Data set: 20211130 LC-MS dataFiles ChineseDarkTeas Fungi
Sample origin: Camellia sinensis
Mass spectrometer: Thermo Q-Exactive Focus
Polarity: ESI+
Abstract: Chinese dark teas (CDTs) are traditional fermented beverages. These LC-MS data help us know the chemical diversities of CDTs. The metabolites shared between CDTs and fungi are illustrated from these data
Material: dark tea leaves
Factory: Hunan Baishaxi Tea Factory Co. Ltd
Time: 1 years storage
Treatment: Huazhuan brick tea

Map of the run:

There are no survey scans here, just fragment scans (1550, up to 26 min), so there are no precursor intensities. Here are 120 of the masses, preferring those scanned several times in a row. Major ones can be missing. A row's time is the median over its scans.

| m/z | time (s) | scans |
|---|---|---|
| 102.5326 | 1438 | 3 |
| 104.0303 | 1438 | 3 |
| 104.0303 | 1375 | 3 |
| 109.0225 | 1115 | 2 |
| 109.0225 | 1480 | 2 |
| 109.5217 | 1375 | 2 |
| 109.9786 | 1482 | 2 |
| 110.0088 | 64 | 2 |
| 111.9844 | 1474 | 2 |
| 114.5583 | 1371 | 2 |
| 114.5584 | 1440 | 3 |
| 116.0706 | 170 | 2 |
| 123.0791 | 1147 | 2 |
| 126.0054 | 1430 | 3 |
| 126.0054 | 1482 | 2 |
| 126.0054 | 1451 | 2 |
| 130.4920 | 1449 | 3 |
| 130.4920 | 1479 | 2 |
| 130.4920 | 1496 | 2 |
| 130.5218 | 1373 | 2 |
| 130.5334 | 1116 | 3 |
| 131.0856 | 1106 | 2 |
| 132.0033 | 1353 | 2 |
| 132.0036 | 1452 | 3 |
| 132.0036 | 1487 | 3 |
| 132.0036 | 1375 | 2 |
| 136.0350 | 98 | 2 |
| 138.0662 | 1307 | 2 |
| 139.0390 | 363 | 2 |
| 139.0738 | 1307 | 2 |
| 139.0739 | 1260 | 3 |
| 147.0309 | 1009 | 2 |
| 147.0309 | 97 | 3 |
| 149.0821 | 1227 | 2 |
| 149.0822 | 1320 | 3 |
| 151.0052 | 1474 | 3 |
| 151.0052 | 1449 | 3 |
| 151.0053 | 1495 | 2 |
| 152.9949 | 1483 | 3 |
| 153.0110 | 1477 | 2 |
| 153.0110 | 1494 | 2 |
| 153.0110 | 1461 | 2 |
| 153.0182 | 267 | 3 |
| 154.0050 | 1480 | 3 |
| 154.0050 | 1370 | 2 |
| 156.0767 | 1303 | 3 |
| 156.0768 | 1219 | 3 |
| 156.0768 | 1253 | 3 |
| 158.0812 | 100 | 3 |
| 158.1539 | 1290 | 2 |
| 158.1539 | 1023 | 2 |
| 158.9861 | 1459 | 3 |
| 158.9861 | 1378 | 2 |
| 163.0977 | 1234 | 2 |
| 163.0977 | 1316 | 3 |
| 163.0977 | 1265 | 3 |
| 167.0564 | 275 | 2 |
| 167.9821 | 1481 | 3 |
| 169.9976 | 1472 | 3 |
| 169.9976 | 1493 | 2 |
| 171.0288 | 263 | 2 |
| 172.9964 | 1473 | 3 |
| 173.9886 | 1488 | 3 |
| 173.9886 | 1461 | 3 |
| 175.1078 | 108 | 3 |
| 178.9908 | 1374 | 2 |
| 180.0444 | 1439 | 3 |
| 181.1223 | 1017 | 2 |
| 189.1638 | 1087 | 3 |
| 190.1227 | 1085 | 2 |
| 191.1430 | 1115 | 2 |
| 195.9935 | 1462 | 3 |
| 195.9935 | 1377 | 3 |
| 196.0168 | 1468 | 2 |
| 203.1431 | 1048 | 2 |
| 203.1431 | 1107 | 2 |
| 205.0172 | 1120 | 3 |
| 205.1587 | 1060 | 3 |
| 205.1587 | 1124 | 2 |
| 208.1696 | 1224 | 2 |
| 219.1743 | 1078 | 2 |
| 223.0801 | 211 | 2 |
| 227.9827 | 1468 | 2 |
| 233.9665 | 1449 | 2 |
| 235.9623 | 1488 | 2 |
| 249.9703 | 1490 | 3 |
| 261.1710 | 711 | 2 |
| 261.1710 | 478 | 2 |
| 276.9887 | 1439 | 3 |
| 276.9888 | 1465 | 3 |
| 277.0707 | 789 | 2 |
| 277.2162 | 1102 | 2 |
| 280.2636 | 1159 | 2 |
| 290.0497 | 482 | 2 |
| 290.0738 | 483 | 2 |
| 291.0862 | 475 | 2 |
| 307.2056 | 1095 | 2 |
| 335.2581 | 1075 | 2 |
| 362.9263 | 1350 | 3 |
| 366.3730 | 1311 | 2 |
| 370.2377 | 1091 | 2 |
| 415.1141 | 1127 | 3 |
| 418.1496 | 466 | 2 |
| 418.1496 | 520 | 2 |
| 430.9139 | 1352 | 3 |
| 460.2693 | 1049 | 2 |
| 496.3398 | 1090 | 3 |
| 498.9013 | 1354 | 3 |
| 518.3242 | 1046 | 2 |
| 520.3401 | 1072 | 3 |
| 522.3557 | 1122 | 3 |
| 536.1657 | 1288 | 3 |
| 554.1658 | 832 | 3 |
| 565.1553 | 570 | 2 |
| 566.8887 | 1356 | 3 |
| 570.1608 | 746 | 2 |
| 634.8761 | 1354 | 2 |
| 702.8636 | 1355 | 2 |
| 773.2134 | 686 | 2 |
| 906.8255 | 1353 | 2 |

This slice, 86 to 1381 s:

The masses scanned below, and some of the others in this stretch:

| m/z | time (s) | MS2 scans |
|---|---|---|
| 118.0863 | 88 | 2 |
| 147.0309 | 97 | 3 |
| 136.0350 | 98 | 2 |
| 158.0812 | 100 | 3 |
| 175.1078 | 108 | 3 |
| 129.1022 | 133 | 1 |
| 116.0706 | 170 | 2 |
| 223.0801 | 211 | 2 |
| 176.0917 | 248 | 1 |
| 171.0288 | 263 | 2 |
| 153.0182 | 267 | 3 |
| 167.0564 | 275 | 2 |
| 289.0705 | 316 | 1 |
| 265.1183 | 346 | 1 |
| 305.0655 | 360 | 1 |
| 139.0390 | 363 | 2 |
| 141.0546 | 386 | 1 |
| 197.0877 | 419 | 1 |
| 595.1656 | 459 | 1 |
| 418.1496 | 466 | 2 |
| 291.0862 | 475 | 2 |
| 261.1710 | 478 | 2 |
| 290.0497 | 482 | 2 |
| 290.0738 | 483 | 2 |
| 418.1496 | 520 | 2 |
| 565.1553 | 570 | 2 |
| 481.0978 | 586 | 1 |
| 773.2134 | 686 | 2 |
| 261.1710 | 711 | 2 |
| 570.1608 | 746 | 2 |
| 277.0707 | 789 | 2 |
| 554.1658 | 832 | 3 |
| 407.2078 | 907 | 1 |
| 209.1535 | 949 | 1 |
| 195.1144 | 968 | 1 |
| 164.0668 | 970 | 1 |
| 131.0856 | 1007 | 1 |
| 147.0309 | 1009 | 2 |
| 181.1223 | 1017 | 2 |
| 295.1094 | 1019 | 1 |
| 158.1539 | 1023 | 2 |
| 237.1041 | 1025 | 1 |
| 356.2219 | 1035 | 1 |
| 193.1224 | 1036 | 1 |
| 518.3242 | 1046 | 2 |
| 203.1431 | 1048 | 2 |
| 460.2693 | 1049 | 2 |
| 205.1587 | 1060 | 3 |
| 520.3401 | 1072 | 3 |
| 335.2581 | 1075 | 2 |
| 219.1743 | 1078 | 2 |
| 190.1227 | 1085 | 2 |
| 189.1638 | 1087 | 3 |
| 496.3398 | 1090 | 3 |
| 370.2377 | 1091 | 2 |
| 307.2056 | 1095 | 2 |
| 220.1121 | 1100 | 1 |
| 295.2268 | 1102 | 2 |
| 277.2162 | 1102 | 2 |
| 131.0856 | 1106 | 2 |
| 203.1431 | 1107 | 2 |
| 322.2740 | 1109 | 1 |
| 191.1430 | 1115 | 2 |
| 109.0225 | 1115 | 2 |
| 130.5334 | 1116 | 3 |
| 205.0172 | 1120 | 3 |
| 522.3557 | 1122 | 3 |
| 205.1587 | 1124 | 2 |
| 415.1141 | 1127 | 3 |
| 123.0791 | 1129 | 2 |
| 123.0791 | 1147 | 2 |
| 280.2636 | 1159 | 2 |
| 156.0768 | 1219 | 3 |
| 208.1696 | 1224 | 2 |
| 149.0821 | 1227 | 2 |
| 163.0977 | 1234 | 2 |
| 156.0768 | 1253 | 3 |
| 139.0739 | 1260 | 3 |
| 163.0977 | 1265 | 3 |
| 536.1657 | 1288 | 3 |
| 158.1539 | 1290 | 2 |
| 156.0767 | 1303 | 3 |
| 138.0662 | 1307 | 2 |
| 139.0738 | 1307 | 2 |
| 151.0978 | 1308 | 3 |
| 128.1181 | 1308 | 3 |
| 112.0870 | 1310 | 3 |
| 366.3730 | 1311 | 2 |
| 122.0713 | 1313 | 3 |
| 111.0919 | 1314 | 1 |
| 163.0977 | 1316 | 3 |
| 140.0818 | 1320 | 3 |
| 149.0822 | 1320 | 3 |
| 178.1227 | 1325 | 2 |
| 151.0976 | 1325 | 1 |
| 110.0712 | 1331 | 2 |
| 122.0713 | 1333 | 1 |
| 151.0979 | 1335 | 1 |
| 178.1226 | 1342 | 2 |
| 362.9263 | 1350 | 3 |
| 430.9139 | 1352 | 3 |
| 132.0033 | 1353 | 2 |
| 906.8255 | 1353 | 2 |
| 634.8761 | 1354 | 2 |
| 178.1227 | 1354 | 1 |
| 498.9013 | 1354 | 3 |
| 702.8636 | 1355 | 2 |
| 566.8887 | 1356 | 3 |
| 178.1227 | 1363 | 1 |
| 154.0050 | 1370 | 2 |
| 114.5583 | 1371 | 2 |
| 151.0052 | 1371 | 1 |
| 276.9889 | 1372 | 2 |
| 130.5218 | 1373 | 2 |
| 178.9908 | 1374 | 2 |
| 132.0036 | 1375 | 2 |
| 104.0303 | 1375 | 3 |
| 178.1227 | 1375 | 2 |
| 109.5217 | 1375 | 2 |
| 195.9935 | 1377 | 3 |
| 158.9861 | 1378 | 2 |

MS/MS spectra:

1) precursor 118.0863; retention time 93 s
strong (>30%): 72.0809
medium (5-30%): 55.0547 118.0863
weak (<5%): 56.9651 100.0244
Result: Ion formula C5H12NO2+; adduct and structure open. Class: Carboxylic acids and derivatives.
Assigned peaks:
  55.0547 C4H7+ (CH5NO2 lost)
  72.0809 C4H10N+ (CH2O2 lost)
  118.0863 C5H12NO2+ precursor

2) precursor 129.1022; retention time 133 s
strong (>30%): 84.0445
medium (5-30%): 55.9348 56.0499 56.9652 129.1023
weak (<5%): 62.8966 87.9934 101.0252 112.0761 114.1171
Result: Ion formula C6H13N2O+; adduct and structure open. May be an in-source fragment.
Assigned peaks:
  56.0499 C3H6N+ (C3H7NO lost)
  84.0445 C4H6NO+ (C2H7N lost)
  129.1023 C6H13N2O+ precursor

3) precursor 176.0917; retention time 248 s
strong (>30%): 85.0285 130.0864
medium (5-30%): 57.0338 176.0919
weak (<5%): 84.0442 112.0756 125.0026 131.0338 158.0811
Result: Likely formula C7H13NO4 ([M+H]+, ion C7H14NO4+).
Ranked candidates for C7H13NO4 [M+H]+:
  2-(dimethylamino)pentanedioic acid, CN(C)C(CCC(=O)O)C(=O)O 0.18
  2-(ethylamino)pentanedioic acid, CCNC(CCC(=O)O)C(=O)O 0.04
  none of these 0.78
Assigned peaks:
  57.0338 C3H5O+
  85.0285 C4H5O2+ (C3H9NO2 lost)
  130.0864 C6H12NO2+ (CH2O2 lost)
  176.0919 C7H14NO4+ precursor

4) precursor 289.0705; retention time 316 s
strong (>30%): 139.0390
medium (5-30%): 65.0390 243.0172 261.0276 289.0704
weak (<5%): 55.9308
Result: Ion formula probably C15H13O6+.
Assigned peaks:
  65.0390 C5H5+
  139.0390 C7H7O3+
  289.0704 C15H13O6+ precursor

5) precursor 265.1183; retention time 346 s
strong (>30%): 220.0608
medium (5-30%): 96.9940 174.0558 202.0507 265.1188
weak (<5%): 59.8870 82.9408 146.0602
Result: Likely formula C13H16N2O4 ([M+H]+, ion C13H17N2O4+). Class: Benzene and substituted derivatives.
Assigned peaks:
  146.0602 C9H8NO+
  174.0558 C10H8NO2+ (C3H9NO2 lost)
  202.0507 C11H8NO3+
  220.0608 C11H10NO4+ (C2H7N lost)
  265.1188 C13H17N2O4+ precursor

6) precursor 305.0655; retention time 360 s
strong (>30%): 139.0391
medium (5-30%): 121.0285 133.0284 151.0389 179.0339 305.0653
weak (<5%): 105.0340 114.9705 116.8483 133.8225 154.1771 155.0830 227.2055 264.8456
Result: Likely formula C15H12O7 ([M+H]+, ion C15H13O7+).
Ranked candidates for C15H12O7 [M+H]+:
  5,7-dihydroxy-2-(3,4,5-trihydroxyphenyl)-4H-chromen-3-one, O=C1Cc2c(O)cc(O)cc2OC1c1cc(O)c(O)c(O)c1 (in silico) 0.17
  O=C(O)C=CC1=CC(=O)OC2Cc3c(O)cc(O)cc3OC12 0.08
  2-(3,4,5-trihydroxyphenyl)-2H-chromene-3,6,8-triol, OC1=Cc2cc(O)cc(O)c2OC1c1cc(O)c(O)c(O)c1 0.03
  none of these 0.72
Assigned peaks:
  121.0285 C7H5O2+
  133.0284 C8H5O2+
  139.0391 C7H7O3+
  151.0389 C8H7O3+
  179.0339 C9H7O4+
  305.0653 C15H13O7+ precursor

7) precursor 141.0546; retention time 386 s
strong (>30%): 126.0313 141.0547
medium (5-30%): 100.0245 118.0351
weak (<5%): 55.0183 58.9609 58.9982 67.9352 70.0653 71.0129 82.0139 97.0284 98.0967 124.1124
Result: Ion formula C7H9O3+; adduct and structure open.
Assigned peaks:
  71.0129 C3H3O2+ (C4H6O lost)
  126.0313 C6H6O3+•
  141.0547 C7H9O3+ precursor

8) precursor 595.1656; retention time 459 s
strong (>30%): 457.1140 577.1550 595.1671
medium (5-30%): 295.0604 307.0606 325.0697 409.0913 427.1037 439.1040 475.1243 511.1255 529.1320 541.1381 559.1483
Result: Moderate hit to Vicenin 2, O=c1cc(-c2ccc(O)cc2)oc2c(C3OC(CO)C(O)C(O)C3O)c(O)c(C3OC(CO)C(O)C(O)C3O)c(O)c12; C27H30O15 as [M+H]+. The formula is firmer than the structure. Ambiguous: 5,7-dihydroxy-3-(4-hydroxyphenyl)-6,8-bis[3,4,5-trihydroxy-6-(hydroxymethyl)oxan-2-yl]chromen-4-one (O=c1c(-c2ccc(O)cc2)coc2c(C3OC(CO)C(O)C(O)C3O)c(O)c(C3OC(CO)C(O)C(O)C3O)c(O)c12) fits too. Class: Flavonoids.
Assigned peaks:
  295.0604 C17H11O5+
  307.0606 C18H11O5+
  427.1037 C22H19O9+
  457.1140 C23H21O10+
  475.1243 C23H23O11+
  511.1255 C26H23O11+
  577.1550 C27H29O14+ (H2O lost)
  595.1671 C27H31O15+ precursor

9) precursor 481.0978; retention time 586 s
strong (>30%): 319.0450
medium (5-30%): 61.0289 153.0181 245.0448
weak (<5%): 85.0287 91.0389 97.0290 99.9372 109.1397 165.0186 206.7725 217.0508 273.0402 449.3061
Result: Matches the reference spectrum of Myricetin-3-O-galactoside. Formula C21H20O13, ion [M+H]+, structure O=c1c(OC2OC(CO)C(O)C(O)C2O)c(-c2cc(O)c(O)c(O)c2)oc2cc(O)cc(O)c12. A positional isomer or stereoisomer could give the same spectrum.
Assigned peaks:
  85.0287 C4H5O2+
  91.0389 C3H7O3+
  97.0290 C5H5O2+
  153.0181 C7H5O4+
  165.0186 C8H5O4+
  217.0508 C12H9O4+
  245.0448 C13H9O5+
  273.0402 C14H9O6+
  319.0450 C15H11O8+

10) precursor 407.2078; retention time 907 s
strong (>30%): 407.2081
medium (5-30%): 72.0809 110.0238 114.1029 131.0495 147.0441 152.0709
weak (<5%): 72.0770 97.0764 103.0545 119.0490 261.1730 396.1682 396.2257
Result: Candidate ion formulas, none certain: C23H27N4O3+ 0.86. Top candidate: [M+H]+ of C23H26N4O3. Assuming C23H27N4O3+: assigned product ions: 152.0709 C8H10NO2+, 147.0441 C9H7O2+, 131.0495 C9H7O+, 119.0490 C8H7O+, 114.1029 C5H12N3+, 110.0238 C5H4NO2+, 103.0545 C8H7+, 97.0764 C5H9N2+, 72.0809 C4H10N+. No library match.

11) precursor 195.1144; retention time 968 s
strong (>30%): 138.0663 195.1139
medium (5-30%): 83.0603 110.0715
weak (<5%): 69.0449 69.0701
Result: Small ions: 83.0603 C4H7N2+. No confident formula. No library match.

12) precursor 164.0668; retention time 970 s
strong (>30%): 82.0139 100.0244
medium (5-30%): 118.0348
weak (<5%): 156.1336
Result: Likely magnesium adduct ion: MgC6H10N3O+. A better scan would help confirm this.

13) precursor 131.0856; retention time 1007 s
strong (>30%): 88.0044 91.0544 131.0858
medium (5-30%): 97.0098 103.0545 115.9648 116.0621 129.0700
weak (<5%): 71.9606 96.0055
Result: Ion formula probably C10H11+.

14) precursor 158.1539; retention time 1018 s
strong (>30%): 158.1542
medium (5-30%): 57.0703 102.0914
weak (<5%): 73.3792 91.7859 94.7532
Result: Likely formula C9H19NO ([M+H]+, ion C9H20NO+).
Assigned peaks:
  57.0703 C4H9+
  102.0914 C5H12NO+ (C4H8 lost)
  158.1542 C9H20NO+ precursor

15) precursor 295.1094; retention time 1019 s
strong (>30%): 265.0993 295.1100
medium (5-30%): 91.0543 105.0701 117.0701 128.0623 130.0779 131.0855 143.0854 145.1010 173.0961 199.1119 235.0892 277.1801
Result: Ion formula probably C16H20ClO3+.
Assigned peaks:
  91.0543 C7H7+
  105.0701 C8H9+
  117.0701 C9H9+
  128.0623 C10H8+•
  130.0779 C10H10+•
  131.0855 C10H11+
  143.0854 C11H11+
  145.1010 C11H13+
  173.0961 C12H13O+
  199.1119 C14H15O+ (C2H5ClO2 lost)
  235.0892 C14H16ClO+ (C2H4O2 lost)
  265.0993 C15H18ClO2+ (CH2O lost)
  295.1100 C16H20ClO3+ precursor

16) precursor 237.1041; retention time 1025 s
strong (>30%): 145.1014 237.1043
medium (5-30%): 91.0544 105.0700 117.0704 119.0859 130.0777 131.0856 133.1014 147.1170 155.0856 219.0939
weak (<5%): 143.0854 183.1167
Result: Mass differences fit H2O to 219.0939. Candidate ion formulas, none certain: C14H18ClO+ 0.72; C13H18O2P+ 0.17. Assuming C14H18ClO+: fragments: 219.0939 C14H16Cl+, 183.1167 C14H15+, 155.0856 C12H11+, 147.1170 C11H15+, 145.1014 C11H13+, 143.0854 C11H11+, 133.1014 C10H13+, 131.0856 C10H11+, 119.0859 C9H11+, 117.0704 C9H9+, 105.0700 C8H9+, 91.0544 C7H7+. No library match.

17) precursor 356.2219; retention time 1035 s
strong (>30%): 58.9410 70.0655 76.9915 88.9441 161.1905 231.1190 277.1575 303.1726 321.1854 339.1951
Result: Ion formula C22H30NO3+; adduct and structure open. A better scan would help confirm this.

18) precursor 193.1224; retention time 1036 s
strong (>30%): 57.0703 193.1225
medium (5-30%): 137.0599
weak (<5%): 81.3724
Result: Likely formula C12H16O2 ([M+H]+, ion C12H17O2+). Class: Benzene and substituted derivatives.
Ranked candidates for C12H16O2 [M+H]+:
  3-tert-butyl-4-methoxybenzaldehyde, COc1ccc(C=O)cc1C(C)(C)C 0.10
  5-tert-butyl-2-methoxybenzaldehyde, COc1ccc(C(C)(C)C)cc1C=O 0.05
  none of these 0.85
Assigned peaks:
  57.0703 C4H9+
  137.0599 C8H9O2+ (C4H8 lost)
  193.1225 C12H17O2+ precursor

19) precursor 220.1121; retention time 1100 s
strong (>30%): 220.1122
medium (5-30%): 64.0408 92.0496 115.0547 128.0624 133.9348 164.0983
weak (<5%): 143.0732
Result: Tentatively N-phenyl-2H-naphthalen-1-imine, C1=Cc2ccccc2C(=Nc2ccccc2)C1 (C16H13N, [M+H]+). Class: Naphthalenes.
Ranked candidates for C16H13N [M+H]+:
  N-phenyl-2H-naphthalen-1-imine, C1=Cc2ccccc2C(=Nc2ccccc2)C1 0.69
  N-phenyl-1H-naphthalen-2-imine, C1=Cc2ccccc2CC1=Nc1ccccc1 0.06
  none of these 0.25
Assigned peaks:
  92.0496 C6H6N+
  115.0547 C9H7+
  128.0624 C10H8+•
  143.0732 C10H9N+•
  220.1122 C16H14N+ precursor

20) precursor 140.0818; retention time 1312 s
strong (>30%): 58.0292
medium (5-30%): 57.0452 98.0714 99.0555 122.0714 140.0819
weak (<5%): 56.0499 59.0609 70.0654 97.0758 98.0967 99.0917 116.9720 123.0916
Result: Ion formula C6H10N3O+; adduct and structure open.
Assigned peaks:
  57.0452 C2H5N2+ (C4H5NO lost)
  58.0292 C2H4NO+ (C4H6N2 lost)
  98.0714 C4H8N3+ (C2H2O lost)
  99.0555 C4H7N2O+ (C2H3N lost)
  122.0714 C6H8N3+ (H2O lost)
  140.0819 C6H10N3O+ precursor

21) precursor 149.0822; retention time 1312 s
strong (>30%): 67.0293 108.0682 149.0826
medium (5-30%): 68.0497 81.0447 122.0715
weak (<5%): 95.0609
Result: Ion formula C7H9N4+; adduct and structure open.
Assigned peaks:
  67.0293 C3H3N2+ (C4H6N2 lost)
  68.0497 C4H6N+ (C3H3N3 lost)
  81.0447 C4H5N2+ (C3H4N2 lost)
  95.0609 C5H7N2+ (C2H2N2 lost)
  108.0682 C6H8N2+•
  122.0715 C6H8N3+ (HCN lost)
  149.0826 C7H9N4+ precursor

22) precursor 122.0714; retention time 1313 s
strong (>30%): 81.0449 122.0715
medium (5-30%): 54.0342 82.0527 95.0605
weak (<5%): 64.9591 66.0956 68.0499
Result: Ion formula C6H8N3+; adduct and structure open.
Assigned peaks:
  54.0342 C3H4N+ (C3H4N2 lost)
  68.0499 C4H6N+ (C2H2N2 lost)
  81.0449 C4H5N2+ (C2H3N lost)
  95.0605 C5H7N2+ (HCN lost)
  122.0715 C6H8N3+ precursor

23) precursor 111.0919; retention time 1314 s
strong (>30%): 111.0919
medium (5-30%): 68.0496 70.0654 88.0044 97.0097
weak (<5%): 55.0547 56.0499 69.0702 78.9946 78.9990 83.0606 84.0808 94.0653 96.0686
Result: Ion formula C6H11N2+; adduct and structure open.
Assigned peaks:
  55.0547 C4H7+ (C2H4N2 lost)
  56.0499 C3H6N+ (C3H5N lost)
  68.0496 C4H6N+ (C2H5N lost)
  69.0702 C5H9+ (CH2N2 lost)
  70.0654 C4H8N+ (C2H3N lost)
  83.0606 C4H7N2+ (C2H4 lost)
  84.0808 C5H10N+ (HCN lost)
  94.0653 C6H8N+ (NH3 lost)
  111.0919 C6H11N2+ precursor

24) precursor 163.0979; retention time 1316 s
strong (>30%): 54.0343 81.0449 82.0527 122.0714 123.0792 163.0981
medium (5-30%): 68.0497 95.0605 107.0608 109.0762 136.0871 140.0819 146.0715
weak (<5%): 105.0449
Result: Ion formula C8H11N4+; adduct and structure open.
Assigned peaks:
  54.0343 C3H4N+
  68.0497 C4H6N+ (C4H5N3 lost)
  81.0449 C4H5N2+ (C4H6N2 lost)
  95.0605 C5H7N2+ (C3H4N2 lost)
  107.0608 C6H7N2+ (C2H4N2 lost)
  109.0762 C6H9N2+ (C2H2N2 lost)
  122.0714 C6H8N3+ (C2H3N lost)
  123.0792 C6H9N3+•
  136.0871 C7H10N3+ (HCN lost)
  146.0715 C8H8N3+ (NH3 lost)
  163.0981 C8H11N4+ precursor

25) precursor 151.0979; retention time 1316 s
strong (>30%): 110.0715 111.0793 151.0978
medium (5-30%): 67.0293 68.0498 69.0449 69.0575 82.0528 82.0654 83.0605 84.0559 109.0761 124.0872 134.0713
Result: Ion formula C7H11N4+; adduct and structure open.
Assigned peaks:
  67.0293 C3H3N2+ (C4H8N2 lost)
  68.0498 C4H6N+ (C3H5N3 lost)
  69.0449 C3H5N2+ (C4H6N2 lost)
  82.0654 C5H8N+ (C2H3N3 lost)
  83.0605 C4H7N2+ (C3H4N2 lost)
  84.0559 C3H6N3+ (C4H5N lost)
  109.0761 C6H9N2+ (CH2N2 lost)
  110.0715 C5H8N3+ (C2H3N lost)
  124.0872 C6H10N3+ (HCN lost)
  134.0713 C7H8N3+ (NH3 lost)
  151.0978 C7H11N4+ precursor

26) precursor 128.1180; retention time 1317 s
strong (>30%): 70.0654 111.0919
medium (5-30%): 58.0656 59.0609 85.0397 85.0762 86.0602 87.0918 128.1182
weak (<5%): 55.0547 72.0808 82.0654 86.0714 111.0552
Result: Likely formula C6H13N3 ([M+H]+, ion C6H14N3+).
Ranked candidates for C6H13N3 [M+H]+:
  2-(2-methyl-4,5-dihydroimidazol-1-yl)ethanamine, CC1=NCCN1CCN 0.23
  (2-methyl-1,4,5,6-tetrahydropyrimidin-6-yl)methanamine, CC1=NCCC(CN)N1 0.06
  2,6-dimethyl-1,4,5,6-tetrahydropyrimidin-4-amine, CC1=NC(N)CC(C)N1 0.04
  none of these 0.67
Assigned peaks:
  58.0656 C3H8N+ (C3H6N2 lost)
  59.0609 C2H7N2+ (C4H7N lost)
  70.0654 C4H8N+ (C2H6N2 lost)
  85.0762 C4H9N2+ (C2H5N lost)
  87.0918 C4H11N2+ (C2H3N lost)
  111.0919 C6H11N2+ (NH3 lost)
  128.1182 C6H14N3+ precursor

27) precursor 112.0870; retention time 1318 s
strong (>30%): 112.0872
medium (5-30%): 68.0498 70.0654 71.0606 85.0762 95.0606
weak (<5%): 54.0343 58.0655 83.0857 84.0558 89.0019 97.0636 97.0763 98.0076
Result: Ion formula C5H10N3+; adduct and structure open.
Assigned peaks:
  54.0343 C3H4N+ (C2H6N2 lost)
  58.0655 C3H8N+ (C2H2N2 lost)
  68.0498 C4H6N+ (CH4N2 lost)
  70.0654 C4H8N+ (CH2N2 lost)
  71.0606 C3H7N2+ (C2H3N lost)
  84.0558 C3H6N3+ (C2H4 lost)
  85.0762 C4H9N2+ (HCN lost)
  95.0606 C5H7N2+ (NH3 lost)
  112.0872 C5H10N3+ precursor

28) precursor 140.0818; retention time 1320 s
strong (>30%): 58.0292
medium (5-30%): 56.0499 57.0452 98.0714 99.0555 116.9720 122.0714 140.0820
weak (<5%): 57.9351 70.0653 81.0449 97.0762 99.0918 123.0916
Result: Ion formula C6H10N3O+; adduct and structure open.
Assigned peaks:
  56.0499 C3H6N+ (C3H4N2O lost)
  57.0452 C2H5N2+ (C4H5NO lost)
  58.0292 C2H4NO+ (C4H6N2 lost)
  98.0714 C4H8N3+ (C2H2O lost)
  99.0555 C4H7N2O+ (C2H3N lost)
  122.0714 C6H8N3+ (H2O lost)
  140.0820 C6H10N3O+ precursor

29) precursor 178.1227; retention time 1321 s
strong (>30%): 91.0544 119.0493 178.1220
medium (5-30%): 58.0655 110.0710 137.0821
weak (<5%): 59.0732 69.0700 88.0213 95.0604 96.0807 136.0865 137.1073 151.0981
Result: Ion formula C11H16NO+; adduct and structure open.
Ranked candidates for C11H16NO [M]+:
  trimethyl(phenacyl)azanium, C[N+](C)(C)CC(=O)c1ccccc1 0.45
  (4-formylphenyl)methyl-trimethylazanium, C[N+](C)(C)Cc1ccc(C=O)cc1 0.07
  trimethyl-(2-oxo-1-phenylethyl)azanium, C[N+](C)(C)C(C=O)c1ccccc1 0.04
  none of these 0.44
Assigned peaks:
  58.0655 C3H8N+
  91.0544 C7H7+ (C4H9NO lost)
  96.0807 C6H10N+ (C5H6O lost)
  119.0493 C8H7O+ (C3H9N lost)
  178.1220 C11H16NO+ precursor

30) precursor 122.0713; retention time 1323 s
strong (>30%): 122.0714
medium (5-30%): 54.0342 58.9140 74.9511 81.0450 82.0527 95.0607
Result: Ion formula C6H8N3+; adduct and structure open.
Assigned peaks:
  54.0342 C3H4N+ (C3H4N2 lost)
  81.0450 C4H5N2+ (C2H3N lost)
  95.0607 C5H7N2+ (HCN lost)
  122.0714 C6H8N3+ precursor

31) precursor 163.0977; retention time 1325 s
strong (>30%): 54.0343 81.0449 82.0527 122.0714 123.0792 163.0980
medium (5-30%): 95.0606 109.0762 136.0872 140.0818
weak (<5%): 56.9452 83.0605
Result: Ion formula C8H11N4+; adduct and structure open.
Assigned peaks:
  54.0343 C3H4N+
  81.0449 C4H5N2+ (C4H6N2 lost)
  83.0605 C4H7N2+ (C4H4N2 lost)
  95.0606 C5H7N2+ (C3H4N2 lost)
  109.0762 C6H9N2+ (C2H2N2 lost)
  122.0714 C6H8N3+ (C2H3N lost)
  123.0792 C6H9N3+•
  136.0872 C7H10N3+ (HCN lost)
  163.0980 C8H11N4+ precursor

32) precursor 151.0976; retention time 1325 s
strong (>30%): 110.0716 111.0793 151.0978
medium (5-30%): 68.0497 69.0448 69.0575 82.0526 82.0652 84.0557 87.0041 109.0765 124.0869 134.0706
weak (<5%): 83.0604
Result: Ion formula C7H11N4+; adduct and structure open.
Assigned peaks:
  68.0497 C4H6N+ (C3H5N3 lost)
  69.0448 C3H5N2+ (C4H6N2 lost)
  82.0652 C5H8N+ (C2H3N3 lost)
  83.0604 C4H7N2+ (C3H4N2 lost)
  84.0557 C3H6N3+ (C4H5N lost)
  109.0765 C6H9N2+ (CH2N2 lost)
  110.0716 C5H8N3+ (C2H3N lost)
  124.0869 C6H10N3+ (HCN lost)
  134.0706 C7H8N3+ (NH3 lost)
  151.0978 C7H11N4+ precursor

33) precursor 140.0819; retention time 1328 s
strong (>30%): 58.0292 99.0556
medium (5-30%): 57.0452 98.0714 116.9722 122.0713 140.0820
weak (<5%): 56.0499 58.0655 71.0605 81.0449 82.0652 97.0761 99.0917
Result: Ion formula C6H10N3O+; adduct and structure open.
Assigned peaks:
  56.0499 C3H6N+ (C3H4N2O lost)
  57.0452 C2H5N2+ (C4H5NO lost)
  58.0292 C2H4NO+ (C4H6N2 lost)
  97.0761 C5H9N2+ (HNCO lost)
  98.0714 C4H8N3+ (C2H2O lost)
  99.0556 C4H7N2O+ (C2H3N lost)
  122.0713 C6H8N3+ (H2O lost)
  140.0820 C6H10N3O+ precursor

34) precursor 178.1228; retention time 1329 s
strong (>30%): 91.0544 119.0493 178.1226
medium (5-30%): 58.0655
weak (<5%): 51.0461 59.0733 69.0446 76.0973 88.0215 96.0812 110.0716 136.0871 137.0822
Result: Ion formula C11H16NO+; adduct and structure open.
Ranked candidates for C11H16NO [M]+:
  trimethyl(phenacyl)azanium, C[N+](C)(C)CC(=O)c1ccccc1 0.45
  (4-formylphenyl)methyl-trimethylazanium, C[N+](C)(C)Cc1ccc(C=O)cc1 0.07
  trimethyl-(2-oxo-1-phenylethyl)azanium, C[N+](C)(C)C(C=O)c1ccccc1 0.04
  none of these 0.44
Assigned peaks:
  58.0655 C3H8N+
  91.0544 C7H7+ (C4H9NO lost)
  119.0493 C8H7O+ (C3H9N lost)
  178.1226 C11H16NO+ precursor

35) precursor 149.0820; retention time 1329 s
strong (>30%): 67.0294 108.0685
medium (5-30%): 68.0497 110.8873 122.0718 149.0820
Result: Ion formula C7H9N4+; adduct and structure open.
Ranked candidates for C7H8N4 [M+H]+:
  (2,6-dimethylpyrimidin-4-yl)cyanamide, Cc1cc(NC#N)nc(C)n1 0.14
  5,7-dimethyl-[1,2,4]triazolo[1,5-a]pyrimidine, Cc1cc(C)n2ncnc2n1 0.04
  none of these 0.82
Assigned peaks:
  67.0294 C3H3N2+ (C4H6N2 lost)
  68.0497 C4H6N+ (C3H3N3 lost)
  108.0685 C6H8N2+•
  122.0718 C6H8N3+ (HCN lost)
  149.0820 C7H9N4+ precursor

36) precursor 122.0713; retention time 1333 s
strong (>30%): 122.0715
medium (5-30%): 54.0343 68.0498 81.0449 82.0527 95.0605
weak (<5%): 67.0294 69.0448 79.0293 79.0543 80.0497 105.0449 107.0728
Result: Ion formula C6H8N3+; adduct and structure open.
Assigned peaks:
  54.0343 C3H4N+ (C3H4N2 lost)
  68.0498 C4H6N+ (C2H2N2 lost)
  81.0449 C4H5N2+ (C2H3N lost)
  95.0605 C5H7N2+ (HCN lost)
  105.0449 C6H5N2+ (NH3 lost)
  122.0715 C6H8N3+ precursor

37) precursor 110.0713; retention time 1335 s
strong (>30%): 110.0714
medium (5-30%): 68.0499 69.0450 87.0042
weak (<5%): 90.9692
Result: Ion formula C5H8N3+; adduct and structure open.
Assigned peaks:
  68.0499 C4H6N+ (CH2N2 lost)
  69.0450 C3H5N2+ (C2H3N lost)
  110.0714 C5H8N3+ precursor

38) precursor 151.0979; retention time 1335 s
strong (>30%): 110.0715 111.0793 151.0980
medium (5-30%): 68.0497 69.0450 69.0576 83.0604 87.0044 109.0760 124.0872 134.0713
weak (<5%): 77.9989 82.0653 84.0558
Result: Ion formula C7H11N4+; adduct and structure open.
Assigned peaks:
  68.0497 C4H6N+ (C3H5N3 lost)
  69.0450 C3H5N2+ (C4H6N2 lost)
  82.0653 C5H8N+ (C2H3N3 lost)
  83.0604 C4H7N2+ (C3H4N2 lost)
  109.0760 C6H9N2+ (CH2N2 lost)
  110.0715 C5H8N3+ (C2H3N lost)
  124.0872 C6H10N3+ (HCN lost)
  134.0713 C7H8N3+ (NH3 lost)
  151.0980 C7H11N4+ precursor

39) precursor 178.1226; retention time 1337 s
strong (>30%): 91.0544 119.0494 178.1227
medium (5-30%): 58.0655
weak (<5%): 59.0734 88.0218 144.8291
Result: Ion formula C11H16NO+; adduct and structure open. Class: Benzene and substituted derivatives.
Ranked candidates for C11H16NO [M]+:
  (3-formylphenyl)methyl-trimethylazanium, C[N+](C)(C)Cc1cccc(C=O)c1 0.34
  (2-formylphenyl)methyl-trimethylazanium, C[N+](C)(C)Cc1ccccc1C=O 0.27
  trimethyl(phenacyl)azanium, C[N+](C)(C)CC(=O)c1ccccc1 0.16
  (4-formylphenyl)methyl-trimethylazanium, C[N+](C)(C)Cc1ccc(C=O)cc1 0.04
  none of these 0.19
Assigned peaks:
  58.0655 C3H8N+
  91.0544 C7H7+ (C4H9NO lost)
  119.0494 C8H7O+ (C3H9N lost)
  178.1227 C11H16NO+ precursor

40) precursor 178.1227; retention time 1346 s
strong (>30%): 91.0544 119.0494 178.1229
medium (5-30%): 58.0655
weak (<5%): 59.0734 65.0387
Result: Ion formula C11H16NO+; adduct and structure open. Class: Benzene and substituted derivatives.
Ranked candidates for C11H16NO [M]+:
  (3-formylphenyl)methyl-trimethylazanium, C[N+](C)(C)Cc1cccc(C=O)c1 0.34
  (2-formylphenyl)methyl-trimethylazanium, C[N+](C)(C)Cc1ccccc1C=O 0.27
  trimethyl(phenacyl)azanium, C[N+](C)(C)CC(=O)c1ccccc1 0.16
  (4-formylphenyl)methyl-trimethylazanium, C[N+](C)(C)Cc1ccc(C=O)cc1 0.04
  none of these 0.19
Assigned peaks:
  58.0655 C3H8N+
  91.0544 C7H7+ (C4H9NO lost)
  119.0494 C8H7O+ (C3H9N lost)
  178.1229 C11H16NO+ precursor

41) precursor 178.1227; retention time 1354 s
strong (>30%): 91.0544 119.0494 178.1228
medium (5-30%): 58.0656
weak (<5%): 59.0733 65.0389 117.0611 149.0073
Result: Ion formula C11H16NO+; adduct and structure open.
Ranked candidates for C11H16NO [M]+:
  (3-formylphenyl)methyl-trimethylazanium, C[N+](C)(C)Cc1cccc(C=O)c1 0.34
  (2-formylphenyl)methyl-trimethylazanium, C[N+](C)(C)Cc1ccccc1C=O 0.27
  trimethyl(phenacyl)azanium, C[N+](C)(C)CC(=O)c1ccccc1 0.16
  (4-formylphenyl)methyl-trimethylazanium, C[N+](C)(C)Cc1ccc(C=O)cc1 0.04
  none of these 0.19
Assigned peaks:
  58.0656 C3H8N+
  91.0544 C7H7+ (C4H9NO lost)
  119.0494 C8H7O+ (C3H9N lost)
  178.1228 C11H16NO+ precursor

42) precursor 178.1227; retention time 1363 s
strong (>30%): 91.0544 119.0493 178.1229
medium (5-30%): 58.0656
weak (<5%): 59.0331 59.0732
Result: Ion formula C11H16NO+; adduct and structure open.
Ranked candidates for C11H16NO [M]+:
  (3-formylphenyl)methyl-trimethylazanium, C[N+](C)(C)Cc1cccc(C=O)c1 0.34
  (2-formylphenyl)methyl-trimethylazanium, C[N+](C)(C)Cc1ccccc1C=O 0.27
  trimethyl(phenacyl)azanium, C[N+](C)(C)CC(=O)c1ccccc1 0.16
  (4-formylphenyl)methyl-trimethylazanium, C[N+](C)(C)Cc1ccc(C=O)cc1 0.04
  none of these 0.19
Assigned peaks:
  58.0656 C3H8N+
  91.0544 C7H7+ (C4H9NO lost)
  119.0493 C8H7O+ (C3H9N lost)
  178.1229 C11H16NO+ precursor

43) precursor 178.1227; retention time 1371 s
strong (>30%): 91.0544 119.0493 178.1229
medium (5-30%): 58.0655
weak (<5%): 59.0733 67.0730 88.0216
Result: Ion formula C11H16NO+; adduct and structure open.
Ranked candidates for C11H16NO [M]+:
  (3-formylphenyl)methyl-trimethylazanium, C[N+](C)(C)Cc1cccc(C=O)c1 0.34
  (2-formylphenyl)methyl-trimethylazanium, C[N+](C)(C)Cc1ccccc1C=O 0.27
  trimethyl(phenacyl)azanium, C[N+](C)(C)CC(=O)c1ccccc1 0.16
  (4-formylphenyl)methyl-trimethylazanium, C[N+](C)(C)Cc1ccc(C=O)cc1 0.04
  none of these 0.19
Assigned peaks:
  58.0655 C3H8N+
  91.0544 C7H7+ (C4H9NO lost)
  119.0493 C8H7O+ (C3H9N lost)
  178.1229 C11H16NO+ precursor

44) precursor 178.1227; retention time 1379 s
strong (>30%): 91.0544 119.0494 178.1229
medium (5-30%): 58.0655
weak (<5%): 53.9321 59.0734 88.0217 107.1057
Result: Ion formula C11H16NO+; adduct and structure open. Class: Benzene and substituted derivatives.
Ranked candidates for C11H16NO [M]+:
  (3-formylphenyl)methyl-trimethylazanium, C[N+](C)(C)Cc1cccc(C=O)c1 0.34
  (2-formylphenyl)methyl-trimethylazanium, C[N+](C)(C)Cc1ccccc1C=O 0.27
  trimethyl(phenacyl)azanium, C[N+](C)(C)CC(=O)c1ccccc1 0.16
  (4-formylphenyl)methyl-trimethylazanium, C[N+](C)(C)Cc1ccc(C=O)cc1 0.04
  none of these 0.19
Assigned peaks:
  58.0655 C3H8N+
  91.0544 C7H7+ (C4H9NO lost)
  119.0494 C8H7O+ (C3H9N lost)
  178.1229 C11H16NO+ precursor

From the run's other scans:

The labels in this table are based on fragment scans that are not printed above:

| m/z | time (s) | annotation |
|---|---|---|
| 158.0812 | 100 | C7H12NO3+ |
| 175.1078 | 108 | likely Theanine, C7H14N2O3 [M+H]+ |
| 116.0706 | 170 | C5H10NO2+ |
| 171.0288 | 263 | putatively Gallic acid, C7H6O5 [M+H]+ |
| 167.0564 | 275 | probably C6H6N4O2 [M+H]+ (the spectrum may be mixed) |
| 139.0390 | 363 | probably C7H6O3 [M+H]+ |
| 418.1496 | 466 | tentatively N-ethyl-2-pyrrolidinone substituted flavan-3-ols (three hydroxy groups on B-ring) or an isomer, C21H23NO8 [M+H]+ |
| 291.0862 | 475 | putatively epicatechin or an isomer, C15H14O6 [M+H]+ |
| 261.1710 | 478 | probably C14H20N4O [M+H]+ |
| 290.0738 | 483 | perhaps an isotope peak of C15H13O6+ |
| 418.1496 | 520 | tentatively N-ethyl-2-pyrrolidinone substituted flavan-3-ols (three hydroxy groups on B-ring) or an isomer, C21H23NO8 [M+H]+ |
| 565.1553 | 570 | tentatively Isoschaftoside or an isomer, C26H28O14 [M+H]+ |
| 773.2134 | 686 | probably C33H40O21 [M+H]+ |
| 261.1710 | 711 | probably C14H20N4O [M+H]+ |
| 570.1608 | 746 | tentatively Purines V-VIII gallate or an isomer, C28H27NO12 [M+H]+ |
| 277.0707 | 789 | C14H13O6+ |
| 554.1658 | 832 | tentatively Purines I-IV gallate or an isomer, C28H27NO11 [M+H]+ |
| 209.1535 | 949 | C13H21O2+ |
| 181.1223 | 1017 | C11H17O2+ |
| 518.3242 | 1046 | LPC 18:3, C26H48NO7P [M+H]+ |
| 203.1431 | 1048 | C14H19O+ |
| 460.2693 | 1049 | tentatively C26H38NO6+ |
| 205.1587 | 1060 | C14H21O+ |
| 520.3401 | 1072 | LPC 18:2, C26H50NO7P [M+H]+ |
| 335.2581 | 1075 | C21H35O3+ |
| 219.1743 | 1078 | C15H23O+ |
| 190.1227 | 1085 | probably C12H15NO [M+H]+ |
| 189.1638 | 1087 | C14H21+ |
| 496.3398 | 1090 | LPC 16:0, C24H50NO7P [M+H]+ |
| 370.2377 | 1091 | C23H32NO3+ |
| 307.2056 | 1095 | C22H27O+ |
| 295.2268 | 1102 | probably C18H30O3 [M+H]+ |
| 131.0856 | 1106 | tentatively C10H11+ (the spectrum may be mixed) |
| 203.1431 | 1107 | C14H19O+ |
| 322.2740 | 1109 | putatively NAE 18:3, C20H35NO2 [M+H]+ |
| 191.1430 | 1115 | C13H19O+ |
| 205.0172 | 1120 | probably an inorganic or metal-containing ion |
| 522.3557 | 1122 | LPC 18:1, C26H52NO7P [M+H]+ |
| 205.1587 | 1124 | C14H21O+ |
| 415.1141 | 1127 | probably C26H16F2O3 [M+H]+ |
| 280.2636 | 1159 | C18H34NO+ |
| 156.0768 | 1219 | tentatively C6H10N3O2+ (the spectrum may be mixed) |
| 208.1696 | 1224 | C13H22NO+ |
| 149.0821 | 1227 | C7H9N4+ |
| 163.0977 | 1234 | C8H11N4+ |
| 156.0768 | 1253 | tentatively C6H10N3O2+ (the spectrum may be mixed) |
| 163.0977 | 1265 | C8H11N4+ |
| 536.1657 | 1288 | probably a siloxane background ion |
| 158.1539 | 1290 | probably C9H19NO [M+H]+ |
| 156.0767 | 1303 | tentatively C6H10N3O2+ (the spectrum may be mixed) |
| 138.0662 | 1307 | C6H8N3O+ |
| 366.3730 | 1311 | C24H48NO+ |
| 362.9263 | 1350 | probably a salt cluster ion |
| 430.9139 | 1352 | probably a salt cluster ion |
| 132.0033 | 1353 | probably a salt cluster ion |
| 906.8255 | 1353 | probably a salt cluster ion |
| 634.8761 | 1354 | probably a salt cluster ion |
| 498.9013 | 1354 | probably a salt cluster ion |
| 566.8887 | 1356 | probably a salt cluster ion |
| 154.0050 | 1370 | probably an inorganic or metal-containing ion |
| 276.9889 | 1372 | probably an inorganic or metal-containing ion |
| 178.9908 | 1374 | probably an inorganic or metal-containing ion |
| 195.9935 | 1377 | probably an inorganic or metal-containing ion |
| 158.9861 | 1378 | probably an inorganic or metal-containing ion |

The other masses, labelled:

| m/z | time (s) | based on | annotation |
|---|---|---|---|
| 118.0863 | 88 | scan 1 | C5H12NO2+ |
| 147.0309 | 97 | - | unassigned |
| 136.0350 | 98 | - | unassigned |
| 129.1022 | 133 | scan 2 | C6H13N2O+ |
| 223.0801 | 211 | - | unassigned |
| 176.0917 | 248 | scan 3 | probably C7H13NO4 [M+H]+ |
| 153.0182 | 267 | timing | probably [M+H-H2O]+ of the molecule that gives 171.0288 (putatively Gallic acid) |
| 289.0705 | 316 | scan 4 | tentatively C15H13O6+ |
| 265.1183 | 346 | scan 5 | probably C13H16N2O4 [M+H]+ |
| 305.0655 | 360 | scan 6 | probably C15H12O7 [M+H]+ |
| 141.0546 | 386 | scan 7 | C7H9O3+ |
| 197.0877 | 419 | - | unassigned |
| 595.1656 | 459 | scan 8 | tentatively Vicenin 2 or an isomer, C27H30O15 [M+H]+ |
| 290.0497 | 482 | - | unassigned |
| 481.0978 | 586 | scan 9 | putatively Myricetin-3-O-galactoside or an isomer, C21H20O13 [M+H]+ |
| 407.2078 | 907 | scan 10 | unassigned |
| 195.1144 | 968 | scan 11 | unassigned |
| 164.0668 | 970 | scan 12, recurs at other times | probably a magnesium adduct ion (perhaps background, or a peak's tail) |
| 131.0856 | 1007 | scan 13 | tentatively C10H11+ |
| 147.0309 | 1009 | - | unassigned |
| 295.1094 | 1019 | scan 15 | tentatively C16H20ClO3+ |
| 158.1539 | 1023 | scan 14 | probably C9H19NO [M+H]+ |
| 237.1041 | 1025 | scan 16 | unassigned |
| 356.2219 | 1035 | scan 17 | probably C22H30NO3+ |
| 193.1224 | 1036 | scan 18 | probably C12H16O2 [M+H]+ |
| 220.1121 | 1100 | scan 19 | tentatively N-phenyl-2H-naphthalen-1-imine, C16H13N [M+H]+ |
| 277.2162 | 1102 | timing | probably [M+H-H2O]+ of the molecule that gives 295.2268 (C18H30O3) |
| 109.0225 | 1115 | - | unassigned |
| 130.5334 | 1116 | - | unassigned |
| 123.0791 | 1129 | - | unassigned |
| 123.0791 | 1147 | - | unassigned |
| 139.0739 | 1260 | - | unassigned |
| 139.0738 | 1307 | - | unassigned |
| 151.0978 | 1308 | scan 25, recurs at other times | C7H11N4+ (perhaps background, or a peak's tail) |
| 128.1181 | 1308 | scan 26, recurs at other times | probably C6H13N3 [M+H]+ (perhaps background, or a peak's tail) |
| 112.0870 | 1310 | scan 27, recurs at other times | C5H10N3+ (perhaps background, or a peak's tail) |
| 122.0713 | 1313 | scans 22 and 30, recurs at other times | C6H8N3+ (perhaps background, or a peak's tail) |
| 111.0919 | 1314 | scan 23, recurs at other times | C6H11N2+ (perhaps background, or a peak's tail) |
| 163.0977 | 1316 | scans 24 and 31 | C8H11N4+ |
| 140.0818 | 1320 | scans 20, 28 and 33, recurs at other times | C6H10N3O+ (perhaps background, or a peak's tail) |
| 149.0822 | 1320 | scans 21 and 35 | C7H9N4+ |
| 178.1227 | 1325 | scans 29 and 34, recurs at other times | C11H16NO+ (perhaps background, or a peak's tail) |
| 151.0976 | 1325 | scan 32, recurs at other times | C7H11N4+ (perhaps background, or a peak's tail) |
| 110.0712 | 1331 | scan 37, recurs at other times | C5H8N3+ (perhaps background, or a peak's tail) |
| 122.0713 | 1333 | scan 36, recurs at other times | C6H8N3+ (perhaps background, or a peak's tail) |
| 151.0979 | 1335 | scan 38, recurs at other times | C7H11N4+ (perhaps background, or a peak's tail) |
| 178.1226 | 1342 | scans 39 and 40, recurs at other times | C11H16NO+ (perhaps background, or a peak's tail) |
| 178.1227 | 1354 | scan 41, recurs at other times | C11H16NO+ (perhaps background, or a peak's tail) |
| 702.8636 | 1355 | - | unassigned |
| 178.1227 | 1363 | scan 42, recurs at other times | C11H16NO+ (perhaps background, or a peak's tail) |
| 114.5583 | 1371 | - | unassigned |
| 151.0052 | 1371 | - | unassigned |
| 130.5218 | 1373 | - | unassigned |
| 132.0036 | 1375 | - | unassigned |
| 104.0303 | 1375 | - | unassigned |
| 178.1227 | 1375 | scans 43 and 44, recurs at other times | C11H16NO+ (perhaps background, or a peak's tail) |
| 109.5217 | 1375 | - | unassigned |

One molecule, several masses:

- At 263 s, 2 masses probably come from one molecule, putatively Gallic acid (C7H6O5): 171.0288 [M+H]+ and 153.0182 [M+H-H2O]+.
- At 1102 s, 2 masses probably come from one molecule, C18H30O3: 295.2268 [M+H]+ and 277.2162 [M+H-H2O]+.